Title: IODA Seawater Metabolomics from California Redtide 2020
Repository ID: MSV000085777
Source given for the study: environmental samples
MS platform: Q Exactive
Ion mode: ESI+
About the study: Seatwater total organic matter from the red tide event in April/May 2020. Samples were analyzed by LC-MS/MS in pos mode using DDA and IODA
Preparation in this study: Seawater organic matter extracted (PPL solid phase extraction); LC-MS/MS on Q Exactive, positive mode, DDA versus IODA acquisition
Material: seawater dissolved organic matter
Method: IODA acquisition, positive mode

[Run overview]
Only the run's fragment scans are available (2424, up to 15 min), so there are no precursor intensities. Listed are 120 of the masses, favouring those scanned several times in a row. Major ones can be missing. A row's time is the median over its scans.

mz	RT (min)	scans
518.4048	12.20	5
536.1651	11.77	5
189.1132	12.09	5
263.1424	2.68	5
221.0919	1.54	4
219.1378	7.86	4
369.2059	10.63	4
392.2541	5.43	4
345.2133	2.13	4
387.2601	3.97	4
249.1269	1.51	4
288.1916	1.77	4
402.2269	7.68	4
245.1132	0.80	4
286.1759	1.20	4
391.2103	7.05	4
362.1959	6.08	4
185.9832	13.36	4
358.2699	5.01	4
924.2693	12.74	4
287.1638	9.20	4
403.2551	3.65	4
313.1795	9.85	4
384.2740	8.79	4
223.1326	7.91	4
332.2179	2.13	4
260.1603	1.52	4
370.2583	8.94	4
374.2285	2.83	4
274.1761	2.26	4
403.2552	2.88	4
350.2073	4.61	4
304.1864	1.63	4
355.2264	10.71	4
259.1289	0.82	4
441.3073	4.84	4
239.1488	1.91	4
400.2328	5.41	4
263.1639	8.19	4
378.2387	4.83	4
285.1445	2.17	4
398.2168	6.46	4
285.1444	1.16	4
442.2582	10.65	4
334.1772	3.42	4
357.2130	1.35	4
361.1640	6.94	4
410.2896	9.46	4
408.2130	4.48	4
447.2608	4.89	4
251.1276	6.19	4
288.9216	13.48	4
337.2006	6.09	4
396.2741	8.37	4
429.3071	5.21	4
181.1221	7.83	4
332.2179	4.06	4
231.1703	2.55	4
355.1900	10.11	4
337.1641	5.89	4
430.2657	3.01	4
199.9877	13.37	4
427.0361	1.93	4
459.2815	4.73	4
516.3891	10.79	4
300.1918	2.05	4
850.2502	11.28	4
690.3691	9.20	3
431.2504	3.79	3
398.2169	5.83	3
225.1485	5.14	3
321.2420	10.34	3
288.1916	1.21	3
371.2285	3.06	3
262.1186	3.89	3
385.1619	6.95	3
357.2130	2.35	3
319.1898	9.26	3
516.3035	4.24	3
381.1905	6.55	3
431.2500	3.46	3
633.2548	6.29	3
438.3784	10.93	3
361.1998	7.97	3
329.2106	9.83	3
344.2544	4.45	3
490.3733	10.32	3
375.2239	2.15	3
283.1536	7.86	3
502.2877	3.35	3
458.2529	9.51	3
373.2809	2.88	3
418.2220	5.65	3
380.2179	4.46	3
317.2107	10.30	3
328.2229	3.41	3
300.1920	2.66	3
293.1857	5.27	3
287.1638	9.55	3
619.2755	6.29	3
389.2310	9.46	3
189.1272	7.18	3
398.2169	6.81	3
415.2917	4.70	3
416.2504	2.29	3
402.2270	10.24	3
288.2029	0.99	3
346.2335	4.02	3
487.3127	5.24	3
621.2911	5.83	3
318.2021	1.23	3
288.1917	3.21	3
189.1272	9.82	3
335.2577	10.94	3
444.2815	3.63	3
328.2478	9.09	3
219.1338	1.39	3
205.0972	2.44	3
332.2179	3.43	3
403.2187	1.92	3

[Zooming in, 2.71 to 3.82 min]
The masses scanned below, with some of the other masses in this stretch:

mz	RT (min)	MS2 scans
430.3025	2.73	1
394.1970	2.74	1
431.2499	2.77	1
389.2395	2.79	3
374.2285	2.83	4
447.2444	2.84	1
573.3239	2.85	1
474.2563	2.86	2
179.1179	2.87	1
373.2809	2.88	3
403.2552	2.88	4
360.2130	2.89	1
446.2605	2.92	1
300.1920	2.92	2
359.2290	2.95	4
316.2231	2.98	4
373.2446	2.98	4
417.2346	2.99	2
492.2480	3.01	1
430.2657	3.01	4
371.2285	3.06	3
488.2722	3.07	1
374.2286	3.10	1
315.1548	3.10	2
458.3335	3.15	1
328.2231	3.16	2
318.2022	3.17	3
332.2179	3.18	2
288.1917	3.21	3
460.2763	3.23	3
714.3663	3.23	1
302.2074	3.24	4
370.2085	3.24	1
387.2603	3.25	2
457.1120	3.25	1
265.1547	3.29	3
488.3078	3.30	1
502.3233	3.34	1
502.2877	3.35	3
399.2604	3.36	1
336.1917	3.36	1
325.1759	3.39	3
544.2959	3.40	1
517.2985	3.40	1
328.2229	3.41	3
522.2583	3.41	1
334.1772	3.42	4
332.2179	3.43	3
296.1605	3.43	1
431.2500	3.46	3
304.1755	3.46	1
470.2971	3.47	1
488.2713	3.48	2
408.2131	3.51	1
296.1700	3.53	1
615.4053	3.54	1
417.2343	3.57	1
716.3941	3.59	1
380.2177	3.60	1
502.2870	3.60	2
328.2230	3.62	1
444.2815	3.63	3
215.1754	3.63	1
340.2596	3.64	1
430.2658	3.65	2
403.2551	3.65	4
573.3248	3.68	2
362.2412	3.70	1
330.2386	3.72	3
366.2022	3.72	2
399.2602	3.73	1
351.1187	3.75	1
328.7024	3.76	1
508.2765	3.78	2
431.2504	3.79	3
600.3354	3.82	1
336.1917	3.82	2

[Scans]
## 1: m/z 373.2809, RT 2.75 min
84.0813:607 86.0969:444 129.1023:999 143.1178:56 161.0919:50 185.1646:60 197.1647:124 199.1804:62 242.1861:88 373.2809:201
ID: Tentatively Leu-Lys-Leu, CC(C)CC(N)C(=O)NC(CCCCN)C(=O)NC(CC(C)C)C(=O)O or a related isomer (C18H36N4O4, [M+H]+). (p = 0.52).
Peak assignments: 84.0813: C5H10N+; 86.0969: C5H12N+; 129.1023: C6H13N2O+; 143.1178: C7H15N2O+; 161.0919: C6H13N2O3+; 185.1646: C10H21N2O+ (C8H16N2O3 lost); 197.1647: C11H21N2O+ (C7H16N2O3 lost); 199.1804: C11H23N2O+ (C7H14N2O3 lost); 242.1861: C12H24N3O2+ (C6H13NO2 lost); 373.2809: C18H37N4O4+ (precursor)

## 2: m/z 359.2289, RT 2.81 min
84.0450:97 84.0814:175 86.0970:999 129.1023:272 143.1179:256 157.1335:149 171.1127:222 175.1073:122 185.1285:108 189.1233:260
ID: Ion C16H31N4O5+, likely [M+H]+ of C16H30N4O5; structure open. (p = 0.93).
Peak assignments: 84.0450: C4H6NO+; 84.0814: C5H10N+; 86.0970: C5H12N+; 129.1023: C6H13N2O+; 143.1179: C7H15N2O+; 157.1335: C8H17N2O+; 171.1127: C8H15N2O2+ (C8H16N2O3 lost); 175.1073: C7H15N2O3+ (C9H16N2O2 lost); 185.1285: C9H17N2O2+ (C7H14N2O3 lost); 189.1233: C8H17N2O3+ (C8H14N2O2 lost)

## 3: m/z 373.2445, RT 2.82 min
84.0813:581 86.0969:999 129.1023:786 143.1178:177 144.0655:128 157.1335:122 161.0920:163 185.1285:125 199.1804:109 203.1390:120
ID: Ion C17H33N4O5+, likely [M+H]+ of C17H32N4O5; structure open. (p = 0.89).
Peak assignments: 84.0813: C5H10N+; 86.0969: C5H12N+; 129.1023: C6H13N2O+; 143.1178: C7H15N2O+; 144.0655: C6H10NO3+; 157.1335: C8H17N2O+; 161.0920: C6H13N2O3+; 185.1285: C9H17N2O2+ (C8H16N2O3 lost); 199.1804: C11H23N2O+ (C6H10N2O4 lost); 203.1390: C9H19N2O3+ (C8H14N2O2 lost)

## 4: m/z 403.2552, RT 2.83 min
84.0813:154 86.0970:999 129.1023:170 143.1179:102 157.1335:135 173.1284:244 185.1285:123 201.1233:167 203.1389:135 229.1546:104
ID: Best ion formula, uncertain: C18H35N4O6+. (p = 0.60).
Peak assignments: 84.0813: C5H10N+; 86.0970: C5H12N+; 129.1023: C6H13N2O+; 143.1179: C7H15N2O+; 157.1335: C8H17N2O+; 173.1284: C8H17N2O2+; 185.1285: C9H17N2O2+; 201.1233: C9H17N2O3+; 203.1389: C9H19N2O3+; 229.1546: C11H21N2O3+ (C7H14N2O3 lost)

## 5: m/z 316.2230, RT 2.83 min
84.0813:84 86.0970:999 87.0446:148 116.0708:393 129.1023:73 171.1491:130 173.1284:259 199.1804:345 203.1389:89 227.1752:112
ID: Ion C15H30N3O4+, likely [M+H]+ of C15H29N3O4; structure open. (p = 0.99).
Peak assignments: 84.0813: C5H10N+; 86.0970: C5H12N+; 87.0446: C4H7O2+; 116.0708: C5H10NO2+; 129.1023: C6H13N2O+ (C9H17NO3 lost); 171.1491: C9H19N2O+ (C6H11NO3 lost); 173.1284: C8H17N2O2+ (C7H13NO2 lost); 199.1804: C11H23N2O+ (C4H7NO3 lost); 203.1389: C9H19N2O3+ (C6H11NO lost); 227.1752: C12H23N2O2+ (C3H7NO2 lost)
Structure candidates for C15H29N3O4 [M+H]+, most likely first: Leu-Leu-Ala, CC(C)CC(N)C(=O)NC(CC(C)C)C(=O)NC(C)C(=O)O: 14%; Leu-Ile-Ala, CCC(C)C(NC(=O)C(N)CC(C)C)C(=O)NC(C)C(=O)O: 6%; Ile-Leu-Ala, CCC(C)C(N)C(=O)NC(CC(C)C)C(=O)NC(C)C(=O)O: 5%; Ile-Ile-Ala, CCC(C)C(N)C(=O)NC(C(=O)NC(C)C(=O)O)C(C)CC: 4%; not listed: 71%

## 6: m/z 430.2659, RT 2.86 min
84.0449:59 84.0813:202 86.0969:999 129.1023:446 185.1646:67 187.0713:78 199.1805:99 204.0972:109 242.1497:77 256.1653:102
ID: Ion C19H36N5O6+, likely [M+H]+ of C19H35N5O6; structure open. (p = 0.94).
Peak assignments: 84.0449: C4H6NO+; 84.0813: C5H10N+; 86.0969: C5H12N+; 129.1023: C6H13N2O+; 185.1646: C10H21N2O+; 187.0713: C7H11N2O4+; 199.1805: C11H23N2O+; 204.0972: C7H14N3O4+; 242.1497: C11H20N3O3+ (C8H16N2O3 lost); 256.1653: C12H22N3O3+ (C7H14N2O3 lost)

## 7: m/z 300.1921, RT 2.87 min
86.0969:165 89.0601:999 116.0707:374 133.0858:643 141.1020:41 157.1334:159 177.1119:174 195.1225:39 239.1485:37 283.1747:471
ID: Ion C14H26N3O4+, likely [M+H]+ of C14H25N3O4; structure open. (p = 0.70).
Peak assignments: 86.0969: C5H12N+; 116.0707: C5H10NO2+ (C9H16N2O2 lost); 141.1020: C7H13N2O+ (C7H13NO3 lost); 157.1334: C8H17N2O+ (C6H9NO3 lost)

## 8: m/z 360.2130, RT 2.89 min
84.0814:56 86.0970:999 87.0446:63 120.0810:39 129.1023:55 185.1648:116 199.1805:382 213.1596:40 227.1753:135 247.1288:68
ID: Ion C16H30N3O6+, likely [M+H]+ of C16H29N3O6; structure open. (p = 0.96).
Peak assignments: 84.0814: C5H10N+; 86.0970: C5H12N+; 87.0446: C4H7O2+; 129.1023: C6H13N2O+; 185.1648: C10H21N2O+ (C6H9NO5 lost); 199.1805: C11H23N2O+ (C5H7NO5 lost); 227.1753: C12H23N2O2+ (C4H7NO4 lost); 247.1288: C10H19N2O5+ (C6H11NO lost)
Structure candidates for C16H29N3O6 [M+H]+, most likely first: Ile-Ile-Asp, CCC(C)C(N)C(=O)NC(C(=O)NC(CC(=O)O)C(=O)O)C(C)CC: 11%; Ile-Leu-Asp, CCC(C)C(N)C(=O)NC(CC(C)C)C(=O)NC(CC(=O)O)C(=O)O: 9%; Leu-Ile-Asp, CCC(C)C(NC(=O)C(N)CC(C)C)C(=O)NC(CC(=O)O)C(=O)O: 8%; Leu-Leu-Asp, CC(C)CC(N)C(=O)NC(CC(C)C)C(=O)NC(CC(=O)O)C(=O)O: 6%; not listed: 66%

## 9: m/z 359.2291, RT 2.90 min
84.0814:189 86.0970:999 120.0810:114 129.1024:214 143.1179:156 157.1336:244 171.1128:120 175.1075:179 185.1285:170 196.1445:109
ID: Ion C16H31N4O5+, likely [M+H]+ of C16H30N4O5; structure open. (p = 0.88).
Peak assignments: 84.0814: C5H10N+; 86.0970: C5H12N+; 120.0810: C8H10N+; 129.1024: C6H13N2O+; 143.1179: C7H15N2O+; 157.1336: C8H17N2O+; 171.1128: C8H15N2O2+ (C8H16N2O3 lost); 175.1075: C7H15N2O3+ (C9H16N2O2 lost); 185.1285: C9H17N2O2+ (C7H14N2O3 lost); 196.1445: C10H18N3O+ (C6H13NO4 lost)

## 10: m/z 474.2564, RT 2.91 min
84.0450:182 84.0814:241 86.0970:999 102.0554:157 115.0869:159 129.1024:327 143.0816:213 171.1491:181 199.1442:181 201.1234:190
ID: Best ion formula, uncertain: C20H36N5O8+. (p = 0.51).
Peak assignments: 84.0450: C4H6NO+; 84.0814: C5H10N+; 86.0970: C5H12N+; 102.0554: C4H8NO2+; 115.0869: C5H11N2O+; 129.1024: C6H13N2O+; 143.0816: C6H11N2O2+; 171.1491: C9H19N2O+; 199.1442: C10H19N2O2+; 201.1234: C9H17N2O3+

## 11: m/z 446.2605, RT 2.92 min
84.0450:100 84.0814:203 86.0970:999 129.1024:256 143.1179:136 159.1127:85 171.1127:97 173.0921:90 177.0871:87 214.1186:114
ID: Best ion formula, uncertain: C19H36N5O7+. (p = 0.63).
Peak assignments: 84.0450: C4H6NO+; 84.0814: C5H10N+; 86.0970: C5H12N+; 129.1024: C6H13N2O+; 143.1179: C7H15N2O+; 159.1127: C7H15N2O2+; 171.1127: C8H15N2O2+; 173.0921: C7H13N2O3+; 177.0871: C6H13N2O4+; 214.1186: C9H16N3O3+

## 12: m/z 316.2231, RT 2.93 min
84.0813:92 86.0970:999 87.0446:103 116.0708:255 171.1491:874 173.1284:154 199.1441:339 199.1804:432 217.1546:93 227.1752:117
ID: Ion C15H30N3O4+, likely [M+H]+ of C15H29N3O4; structure open. (p = 0.99).
Peak assignments: 84.0813: C5H10N+; 86.0970: C5H12N+; 87.0446: C4H7O2+; 116.0708: C5H10NO2+; 171.1491: C9H19N2O+ (C6H11NO3 lost); 173.1284: C8H17N2O2+ (C7H13NO2 lost); 199.1441: C10H19N2O2+ (C5H11NO2 lost); 199.1804: C11H23N2O+ (C4H7NO3 lost); 217.1546: C10H21N2O3+ (C5H9NO lost); 227.1752: C12H23N2O2+ (C3H7NO2 lost)
Structure candidates for C15H29N3O4 [M+H]+, most likely first: Leu-Leu-Ala, CC(C)CC(N)C(=O)NC(CC(C)C)C(=O)NC(C)C(=O)O: 14%; Leu-Ile-Ala, CCC(C)C(NC(=O)C(N)CC(C)C)C(=O)NC(C)C(=O)O: 6%; Ile-Leu-Ala, CCC(C)C(N)C(=O)NC(CC(C)C)C(=O)NC(C)C(=O)O: 5%; Ile-Ile-Ala, CCC(C)C(N)C(=O)NC(C(=O)NC(C)C(=O)O)C(C)CC: 4%; not listed: 71%

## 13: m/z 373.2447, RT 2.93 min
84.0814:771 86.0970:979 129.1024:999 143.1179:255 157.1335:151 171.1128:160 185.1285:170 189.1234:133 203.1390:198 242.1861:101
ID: Ion C17H33N4O5+, likely [M+H]+ of C17H32N4O5; structure open. (p = 0.89).
Peak assignments: 84.0814: C5H10N+; 86.0970: C5H12N+; 129.1024: C6H13N2O+; 143.1179: C7H15N2O+; 157.1335: C8H17N2O+; 171.1128: C8H15N2O2+; 185.1285: C9H17N2O2+ (C8H16N2O3 lost); 189.1234: C8H17N2O3+ (C9H16N2O2 lost); 203.1390: C9H19N2O3+ (C8H14N2O2 lost); 242.1861: C12H24N3O2+ (C5H9NO3 lost)

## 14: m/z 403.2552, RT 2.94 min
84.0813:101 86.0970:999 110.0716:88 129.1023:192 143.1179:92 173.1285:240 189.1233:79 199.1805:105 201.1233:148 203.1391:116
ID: Best ion formula, uncertain: C18H35N4O6+. (p = 0.60).
Peak assignments: 84.0813: C5H10N+; 86.0970: C5H12N+; 110.0716: C5H8N3+; 129.1023: C6H13N2O+; 143.1179: C7H15N2O+; 173.1285: C8H17N2O2+; 189.1233: C8H17N2O3+; 199.1805: C11H23N2O+; 201.1233: C9H17N2O3+; 203.1391: C9H19N2O3+

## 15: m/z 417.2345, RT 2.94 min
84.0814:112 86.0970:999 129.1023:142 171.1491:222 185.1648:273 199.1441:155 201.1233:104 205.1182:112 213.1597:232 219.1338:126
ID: Ion C18H33N4O7+, likely [M+H]+ of C18H32N4O7; structure open. (p = 0.93).
Peak assignments: 84.0814: C5H10N+; 86.0970: C5H12N+; 129.1023: C6H13N2O+; 171.1491: C9H19N2O+; 185.1648: C10H21N2O+; 199.1441: C10H19N2O2+; 201.1233: C9H17N2O3+; 205.1182: C8H17N2O4+; 213.1597: C11H21N2O2+; 219.1338: C9H19N2O4+ (C9H14N2O3 lost)

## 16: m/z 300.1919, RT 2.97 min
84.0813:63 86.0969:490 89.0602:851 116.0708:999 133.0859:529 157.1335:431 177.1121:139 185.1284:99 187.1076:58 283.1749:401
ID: Best ion formula, uncertain: C14H26N3O4+. (p = 0.70).
Peak assignments: 84.0813: C5H10N+; 86.0969: C5H12N+; 116.0708: C5H10NO2+ (C9H16N2O2 lost); 157.1335: C8H17N2O+ (C6H9NO3 lost); 185.1284: C9H17N2O2+ (C5H9NO2 lost); 187.1076: C8H15N2O3+ (C6H11NO lost)

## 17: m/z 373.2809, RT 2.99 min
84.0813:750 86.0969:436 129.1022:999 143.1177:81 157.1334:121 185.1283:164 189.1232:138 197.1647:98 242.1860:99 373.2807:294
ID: Tentatively Leu-Lys-Leu, CC(C)CC(N)C(=O)NC(CCCCN)C(=O)NC(CC(C)C)C(=O)O or a related isomer (C18H36N4O4, [M+H]+). (p = 0.52).
Peak assignments: 84.0813: C5H10N+; 86.0969: C5H12N+; 129.1022: C6H13N2O+; 143.1177: C7H15N2O+; 157.1334: C8H17N2O+; 185.1283: C9H17N2O2+ (C9H20N2O2 lost); 189.1232: C8H17N2O3+ (C10H20N2O lost); 197.1647: C11H21N2O+ (C7H16N2O3 lost); 242.1860: C12H24N3O2+ (C6H13NO2 lost); 373.2807: C18H37N4O4+ (precursor)

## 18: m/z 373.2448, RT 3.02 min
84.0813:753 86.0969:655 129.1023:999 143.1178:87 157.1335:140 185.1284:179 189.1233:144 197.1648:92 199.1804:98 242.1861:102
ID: Ion C17H33N4O5+, likely [M+H]+ of C17H32N4O5; structure open. (p = 0.89).
Peak assignments: 84.0813: C5H10N+; 86.0969: C5H12N+; 129.1023: C6H13N2O+; 143.1178: C7H15N2O+; 157.1335: C8H17N2O+; 185.1284: C9H17N2O2+ (C8H16N2O3 lost); 189.1233: C8H17N2O3+ (C9H16N2O2 lost); 197.1648: C11H21N2O+ (C6H12N2O4 lost); 199.1804: C11H23N2O+ (C6H10N2O4 lost); 242.1861: C12H24N3O2+ (C5H9NO3 lost)

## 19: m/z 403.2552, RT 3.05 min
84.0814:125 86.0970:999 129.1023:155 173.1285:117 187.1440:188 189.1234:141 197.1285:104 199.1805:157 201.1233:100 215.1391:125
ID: Best ion formula, uncertain: C18H35N4O6+. (p = 0.60).
Peak assignments: 84.0814: C5H10N+; 86.0970: C5H12N+; 129.1023: C6H13N2O+; 173.1285: C8H17N2O2+; 187.1440: C9H19N2O2+; 189.1234: C8H17N2O3+; 197.1285: C10H17N2O2+; 199.1805: C11H23N2O+; 201.1233: C9H17N2O3+; 215.1391: C10H19N2O3+ (C8H16N2O3 lost)

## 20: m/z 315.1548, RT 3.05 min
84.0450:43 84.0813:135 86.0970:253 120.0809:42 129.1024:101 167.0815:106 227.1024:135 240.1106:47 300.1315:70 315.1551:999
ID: Best ion formula, uncertain: C14H23N2O6+. (p = 0.58).
Peak assignments: 84.0450: C4H6NO+; 84.0813: C5H10N+; 86.0970: C5H12N+; 120.0809: C8H10N+ (C6H13NO6 lost); 129.1024: C6H13N2O+ (C8H10O5 lost); 167.0815: C8H11N2O2+ (C6H12O4 lost); 227.1024: C10H15N2O4+ (C4H8O2 lost); 240.1106: C11H16N2O4+•; 300.1315: C13H20N2O6+•; 315.1551: C14H23N2O6+ (precursor)

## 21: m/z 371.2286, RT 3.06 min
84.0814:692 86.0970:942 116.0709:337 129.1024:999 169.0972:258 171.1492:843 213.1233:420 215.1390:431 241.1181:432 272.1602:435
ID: Best ion formula, uncertain: C17H31N4O5+. (p = 0.65).
Peak assignments: 84.0814: C5H10N+; 86.0970: C5H12N+; 116.0709: C5H10NO2+; 129.1024: C6H13N2O+; 169.0972: C8H13N2O2+; 171.1492: C9H19N2O+; 213.1233: C10H17N2O3+ (C7H14N2O2 lost); 215.1390: C10H19N2O3+ (C7H12N2O2 lost); 241.1181: C11H17N2O4+ (C6H14N2O lost); 272.1602: C12H22N3O4+ (C5H9NO lost)

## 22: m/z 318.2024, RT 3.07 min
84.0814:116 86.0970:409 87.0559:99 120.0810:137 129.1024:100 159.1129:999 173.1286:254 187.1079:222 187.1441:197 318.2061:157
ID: Ion C14H28N3O5+, likely [M+H]+ of C14H27N3O5; structure open. (p = 0.95).
Peak assignments: 84.0814: C5H10N+; 86.0970: C5H12N+; 87.0559: C3H7N2O+; 120.0810: C8H10N+; 129.1024: C6H13N2O+ (C8H15NO4 lost); 159.1129: C7H15N2O2+ (C7H13NO3 lost); 173.1286: C8H17N2O2+ (C6H11NO3 lost); 187.1079: C8H15N2O3+ (C6H13NO2 lost); 187.1441: C9H19N2O2+ (C5H9NO3 lost); 318.2061: C14H28N3O5+ (precursor)
Structure candidates for C14H27N3O5 [M+H]+, most likely first: Ser-Val-Ile, CCC(C)C(NC(=O)C(NC(=O)C(N)CO)C(C)C)C(=O)O: 20%; Ser-Val-Leu, CC(C)CC(NC(=O)C(NC(=O)C(N)CO)C(C)C)C(=O)O: 15%; Ser-Leu-Val, CC(C)CC(NC(=O)C(N)CO)C(=O)NC(C(=O)O)C(C)C: 7%; not listed: 58%

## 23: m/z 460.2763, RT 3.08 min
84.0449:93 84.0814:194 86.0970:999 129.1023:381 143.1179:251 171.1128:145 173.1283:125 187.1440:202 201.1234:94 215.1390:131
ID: Ion C20H38N5O7+, likely [M+H]+ of C20H37N5O7; structure open. (p = 0.84).
Peak assignments: 84.0449: C4H6NO+; 84.0814: C5H10N+; 86.0970: C5H12N+; 129.1023: C6H13N2O+; 143.1179: C7H15N2O+; 171.1128: C8H15N2O2+; 173.1283: C8H17N2O2+; 187.1440: C9H19N2O2+; 201.1234: C9H17N2O3+; 215.1390: C10H19N2O3+

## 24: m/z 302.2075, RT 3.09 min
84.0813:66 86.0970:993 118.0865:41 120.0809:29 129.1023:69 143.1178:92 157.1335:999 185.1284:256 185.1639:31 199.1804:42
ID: Tentatively Ala-Ile-Val, CCC(C)C(NC(=O)C(C)N)C(=O)NC(C(=O)O)C(C)C or a related isomer (C14H27N3O4, [M+H]+). (p = 0.57).
Peak assignments: 84.0813: C5H10N+; 86.0970: C5H12N+; 118.0865: C5H12NO2+ (C9H16N2O2 lost); 129.1023: C6H13N2O+ (C8H15NO3 lost); 143.1178: C7H15N2O+ (C7H13NO3 lost); 157.1335: C8H17N2O+ (C6H11NO3 lost); 185.1284: C9H17N2O2+ (C5H11NO2 lost); 199.1804: C11H23N2O+ (C3H5NO3 lost)

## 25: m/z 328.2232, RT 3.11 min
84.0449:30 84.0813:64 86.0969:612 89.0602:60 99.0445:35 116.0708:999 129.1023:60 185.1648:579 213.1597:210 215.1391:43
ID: Ion C16H30N3O4+, likely [M+H]+ of C16H29N3O4; structure open. (p = 0.98).
Peak assignments: 84.0813: C5H10N+; 86.0969: C5H12N+; 116.0708: C5H10NO2+; 129.1023: C6H13N2O+ (C10H17NO3 lost); 185.1648: C10H21N2O+ (C6H9NO3 lost); 213.1597: C11H21N2O2+ (C5H9NO2 lost); 215.1391: C10H19N2O3+ (C6H11NO lost)
Structure candidates for C16H29N3O4 [M+H]+, most likely first: Val-Leu-Pro, CC(C)CC(NC(=O)C(N)C(C)C)C(=O)N1CCCC1C(=O)O: 4%; Leu-Val-Pro, CC(C)CC(N)C(=O)NC(C(=O)N1CCCC1C(=O)O)C(C)C: 4%; Val-Ile-Pro, CCC(C)C(NC(=O)C(N)C(C)C)C(=O)N1CCCC1C(=O)O: 3%; Ile-Val-Pro, CCC(C)C(N)C(=O)NC(C(=O)N1CCCC1C(=O)O)C(C)C: 3%; not listed: 86%

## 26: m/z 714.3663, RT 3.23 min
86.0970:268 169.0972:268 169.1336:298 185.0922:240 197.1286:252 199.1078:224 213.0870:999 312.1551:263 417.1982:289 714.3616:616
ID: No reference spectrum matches. No confident formula. Low-mass fragments fit 169.1336 C9H17N2O+, 169.0972 C8H13N2O2+, 86.0970 C5H12N+.

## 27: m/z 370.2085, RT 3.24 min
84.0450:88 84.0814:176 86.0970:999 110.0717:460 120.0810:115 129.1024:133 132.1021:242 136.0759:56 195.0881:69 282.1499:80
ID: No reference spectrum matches. Tentative formulas, best first: C16H28N5O5+, score 0.28. Low-mass fragments fit 136.0759 C8H10NO+, 132.1021 C6H14NO2+, 129.1024 C6H13N2O+, 120.0810 C8H10N+, 110.0717 C5H8N3+, 86.0970 C5H12N+, 84.0814 C5H10N+, 84.0450 C4H6NO+.

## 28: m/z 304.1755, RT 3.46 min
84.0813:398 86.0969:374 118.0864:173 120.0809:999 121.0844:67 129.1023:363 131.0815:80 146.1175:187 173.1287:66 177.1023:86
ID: Best ion formula, uncertain: C14H26NO6+. This scan alone may not settle the call. (p = 0.90)

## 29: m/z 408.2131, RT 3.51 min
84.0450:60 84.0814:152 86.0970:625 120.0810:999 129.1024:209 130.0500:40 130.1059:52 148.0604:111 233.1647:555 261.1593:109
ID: Ion C20H30N3O6+, likely [M+H]+ of C20H29N3O6; structure open. (p = 0.98).
Peak assignments: 84.0450: C4H6NO+; 84.0814: C5H10N+; 86.0970: C5H12N+; 120.0810: C8H10N+; 129.1024: C6H13N2O+; 148.0604: C5H10NO4+; 233.1647: C14H21N2O+ (C6H9NO5 lost); 261.1593: C15H21N2O2+ (C5H9NO4 lost)
Structure candidates for C20H29N3O6 [M+H]+, most likely first: Leu-Phe-Glu, CC(C)CC(N)C(=O)NC(Cc1ccccc1)C(=O)NC(CCC(=O)O)C(=O)O: 28%; Ile-Phe-Glu, CCC(C)C(N)C(=O)NC(Cc1ccccc1)C(=O)NC(CCC(=O)O)C(=O)O: 17%; not listed: 55%

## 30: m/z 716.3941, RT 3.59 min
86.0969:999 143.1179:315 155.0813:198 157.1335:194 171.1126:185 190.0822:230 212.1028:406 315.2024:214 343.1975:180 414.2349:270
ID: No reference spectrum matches. Tentative formulas, best first: C29H58N5O15+, score 0.08. Low-mass fragments fit 171.1126 C8H15N2O2+, 157.1335 C8H17N2O+, 155.0813 C7H11N2O2+, 143.1179 C7H15N2O+, 86.0969 C5H12N+.

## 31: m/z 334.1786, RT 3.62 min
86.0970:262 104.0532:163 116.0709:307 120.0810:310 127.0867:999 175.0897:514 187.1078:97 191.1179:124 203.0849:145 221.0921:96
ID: Ion C14H28N3O4S+, likely [M+H]+ of C14H27N3O4S; structure open. (p = 0.95).
Peak assignments: 86.0970: C5H12N+; 104.0532: C4H10NS+; 116.0709: C5H10NO2+; 120.0810: C8H10N+; 127.0867: C6H11N2O+; 175.0897: C7H15N2OS+ (C7H13NO3 lost); 187.1078: C8H15N2O3+ (C6H13NOS lost); 191.1179: C11H15N2O+; 203.0849: C8H15N2O2S+ (C6H13NO2 lost)

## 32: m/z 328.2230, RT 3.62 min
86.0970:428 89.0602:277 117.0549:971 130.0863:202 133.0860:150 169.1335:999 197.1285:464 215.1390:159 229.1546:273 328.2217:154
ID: Ion C16H30N3O4+, likely [M+H]+ of C16H29N3O4; structure open. (p = 0.97).
Peak assignments: 86.0970: C5H12N+; 117.0549: C5H9O3+; 130.0863: C6H12NO2+ (C10H18N2O2 lost); 169.1335: C9H17N2O+ (C7H13NO3 lost); 197.1285: C10H17N2O2+ (C6H13NO2 lost); 215.1390: C10H19N2O3+ (C6H11NO lost); 229.1546: C11H21N2O3+ (C5H9NO lost); 328.2217: C16H30N3O4+ (precursor)

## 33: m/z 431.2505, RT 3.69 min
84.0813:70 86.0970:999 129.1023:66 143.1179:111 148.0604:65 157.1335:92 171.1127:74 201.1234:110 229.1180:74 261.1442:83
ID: Ion C19H35N4O7+, likely [M+H]+ of C19H34N4O7; structure open. (p = 0.94).
Peak assignments: 84.0813: C5H10N+; 86.0970: C5H12N+; 129.1023: C6H13N2O+; 143.1179: C7H15N2O+; 148.0604: C5H10NO4+; 157.1335: C8H17N2O+; 171.1127: C8H15N2O2+; 201.1234: C9H17N2O3+; 229.1180: C10H17N2O4+; 261.1442: C11H21N2O5+ (C8H14N2O2 lost)

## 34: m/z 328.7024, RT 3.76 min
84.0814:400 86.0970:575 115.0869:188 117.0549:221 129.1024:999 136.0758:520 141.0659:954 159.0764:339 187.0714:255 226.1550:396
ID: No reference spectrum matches. No confident formula. Low-mass fragments fit 117.0549 C5H9O3+, 115.0869 C5H11N2O+, 86.0970 C5H12N+, 84.0814 C5H10N+.

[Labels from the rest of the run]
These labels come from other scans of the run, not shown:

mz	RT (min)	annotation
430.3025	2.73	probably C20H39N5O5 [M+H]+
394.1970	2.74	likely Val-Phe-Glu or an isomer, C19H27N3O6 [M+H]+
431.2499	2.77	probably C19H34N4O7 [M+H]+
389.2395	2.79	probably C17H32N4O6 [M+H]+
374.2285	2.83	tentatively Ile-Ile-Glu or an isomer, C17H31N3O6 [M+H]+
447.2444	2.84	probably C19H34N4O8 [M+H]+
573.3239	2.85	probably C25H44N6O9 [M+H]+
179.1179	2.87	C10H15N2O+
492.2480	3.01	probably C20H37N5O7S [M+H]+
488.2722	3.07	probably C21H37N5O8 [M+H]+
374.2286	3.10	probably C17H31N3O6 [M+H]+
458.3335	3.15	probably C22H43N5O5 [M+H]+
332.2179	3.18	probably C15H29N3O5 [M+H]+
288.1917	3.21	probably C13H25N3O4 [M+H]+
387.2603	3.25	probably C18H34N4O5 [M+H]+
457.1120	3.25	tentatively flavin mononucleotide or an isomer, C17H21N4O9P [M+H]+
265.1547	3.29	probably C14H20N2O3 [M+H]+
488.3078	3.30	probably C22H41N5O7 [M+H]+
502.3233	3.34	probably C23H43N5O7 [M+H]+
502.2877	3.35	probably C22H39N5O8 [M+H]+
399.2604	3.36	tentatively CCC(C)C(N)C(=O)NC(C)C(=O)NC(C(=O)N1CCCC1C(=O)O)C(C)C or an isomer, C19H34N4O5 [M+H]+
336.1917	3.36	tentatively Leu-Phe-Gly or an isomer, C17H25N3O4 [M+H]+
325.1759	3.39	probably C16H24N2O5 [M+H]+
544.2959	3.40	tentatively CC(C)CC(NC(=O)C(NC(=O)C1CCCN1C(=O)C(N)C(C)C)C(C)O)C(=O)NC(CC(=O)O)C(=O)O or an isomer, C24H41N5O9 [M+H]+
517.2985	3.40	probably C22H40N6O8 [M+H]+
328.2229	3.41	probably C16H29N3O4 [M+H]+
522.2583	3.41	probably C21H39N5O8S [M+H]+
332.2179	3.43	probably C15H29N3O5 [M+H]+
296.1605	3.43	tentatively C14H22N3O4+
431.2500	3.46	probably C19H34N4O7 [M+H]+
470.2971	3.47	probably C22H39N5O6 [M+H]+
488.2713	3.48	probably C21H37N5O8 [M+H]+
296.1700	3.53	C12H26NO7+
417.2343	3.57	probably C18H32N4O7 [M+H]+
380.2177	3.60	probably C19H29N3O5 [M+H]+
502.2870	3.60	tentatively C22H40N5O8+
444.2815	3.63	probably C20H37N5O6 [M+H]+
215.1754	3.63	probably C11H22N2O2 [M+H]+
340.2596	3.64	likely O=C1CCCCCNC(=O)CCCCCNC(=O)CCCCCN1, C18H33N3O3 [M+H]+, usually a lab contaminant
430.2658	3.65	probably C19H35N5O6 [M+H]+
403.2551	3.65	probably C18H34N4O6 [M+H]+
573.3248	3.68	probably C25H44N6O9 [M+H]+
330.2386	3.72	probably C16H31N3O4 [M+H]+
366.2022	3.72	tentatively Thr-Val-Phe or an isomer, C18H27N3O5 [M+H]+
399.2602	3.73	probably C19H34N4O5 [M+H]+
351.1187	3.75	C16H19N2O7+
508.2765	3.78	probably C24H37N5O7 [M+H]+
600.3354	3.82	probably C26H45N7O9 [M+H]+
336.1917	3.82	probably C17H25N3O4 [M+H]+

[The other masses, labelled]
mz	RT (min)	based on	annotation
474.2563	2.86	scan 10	tentatively C20H36N5O8+
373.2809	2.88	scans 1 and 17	tentatively Leu-Lys-Leu or an isomer, C18H36N4O4 [M+H]+
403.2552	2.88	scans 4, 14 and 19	tentatively C18H35N4O6+
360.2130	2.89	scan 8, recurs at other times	probably C16H29N3O6 [M+H]+ (perhaps background, or a peak's tail)
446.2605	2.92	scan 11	tentatively C19H36N5O7+
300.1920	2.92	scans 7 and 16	probably C14H25N3O4 [M+H]+
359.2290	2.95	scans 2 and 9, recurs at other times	probably C16H30N4O5 [M+H]+ (perhaps background, or a peak's tail)
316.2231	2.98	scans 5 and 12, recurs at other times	probably C15H29N3O4 [M+H]+ (perhaps background, or a peak's tail)
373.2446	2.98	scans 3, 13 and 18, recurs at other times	probably C17H32N4O5 [M+H]+ (perhaps background, or a peak's tail)
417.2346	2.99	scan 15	probably C18H32N4O7 [M+H]+
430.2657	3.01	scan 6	probably C19H35N5O6 [M+H]+
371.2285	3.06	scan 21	tentatively C17H31N4O5+
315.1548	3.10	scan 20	tentatively C14H23N2O6+
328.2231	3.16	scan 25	probably C16H29N3O4 [M+H]+
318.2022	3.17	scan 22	probably C14H27N3O5 [M+H]+
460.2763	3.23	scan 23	probably C20H37N5O7 [M+H]+
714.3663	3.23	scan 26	unassigned
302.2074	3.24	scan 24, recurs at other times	tentatively Ala-Ile-Val or an isomer, C14H27N3O4 [M+H]+ (perhaps background, or a peak's tail)
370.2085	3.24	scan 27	unassigned
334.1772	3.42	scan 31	probably C14H27N3O4S [M+H]+
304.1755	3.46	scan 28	tentatively C14H26NO6+
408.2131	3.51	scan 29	probably C20H29N3O6 [M+H]+
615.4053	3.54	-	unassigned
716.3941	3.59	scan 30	unassigned
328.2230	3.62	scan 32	probably C16H29N3O4 [M+H]+
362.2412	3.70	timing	probably [M+Na]+ of the molecule that gives 340.2596 (likely O=C1CCCCCNC(=O)CCCCCNC(=O)CCCCCN1), usually a lab contaminant
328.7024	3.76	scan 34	unassigned
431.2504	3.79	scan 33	probably C19H34N4O7 [M+H]+

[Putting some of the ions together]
- At 3.64 min, 2 masses probably come from one molecule, likely O=C1CCCCCNC(=O)CCCCCNC(=O)CCCCCN1 (C18H33N3O3), usually a lab contaminant: 340.2596 [M+H]+ and 362.2412 [M+Na]+.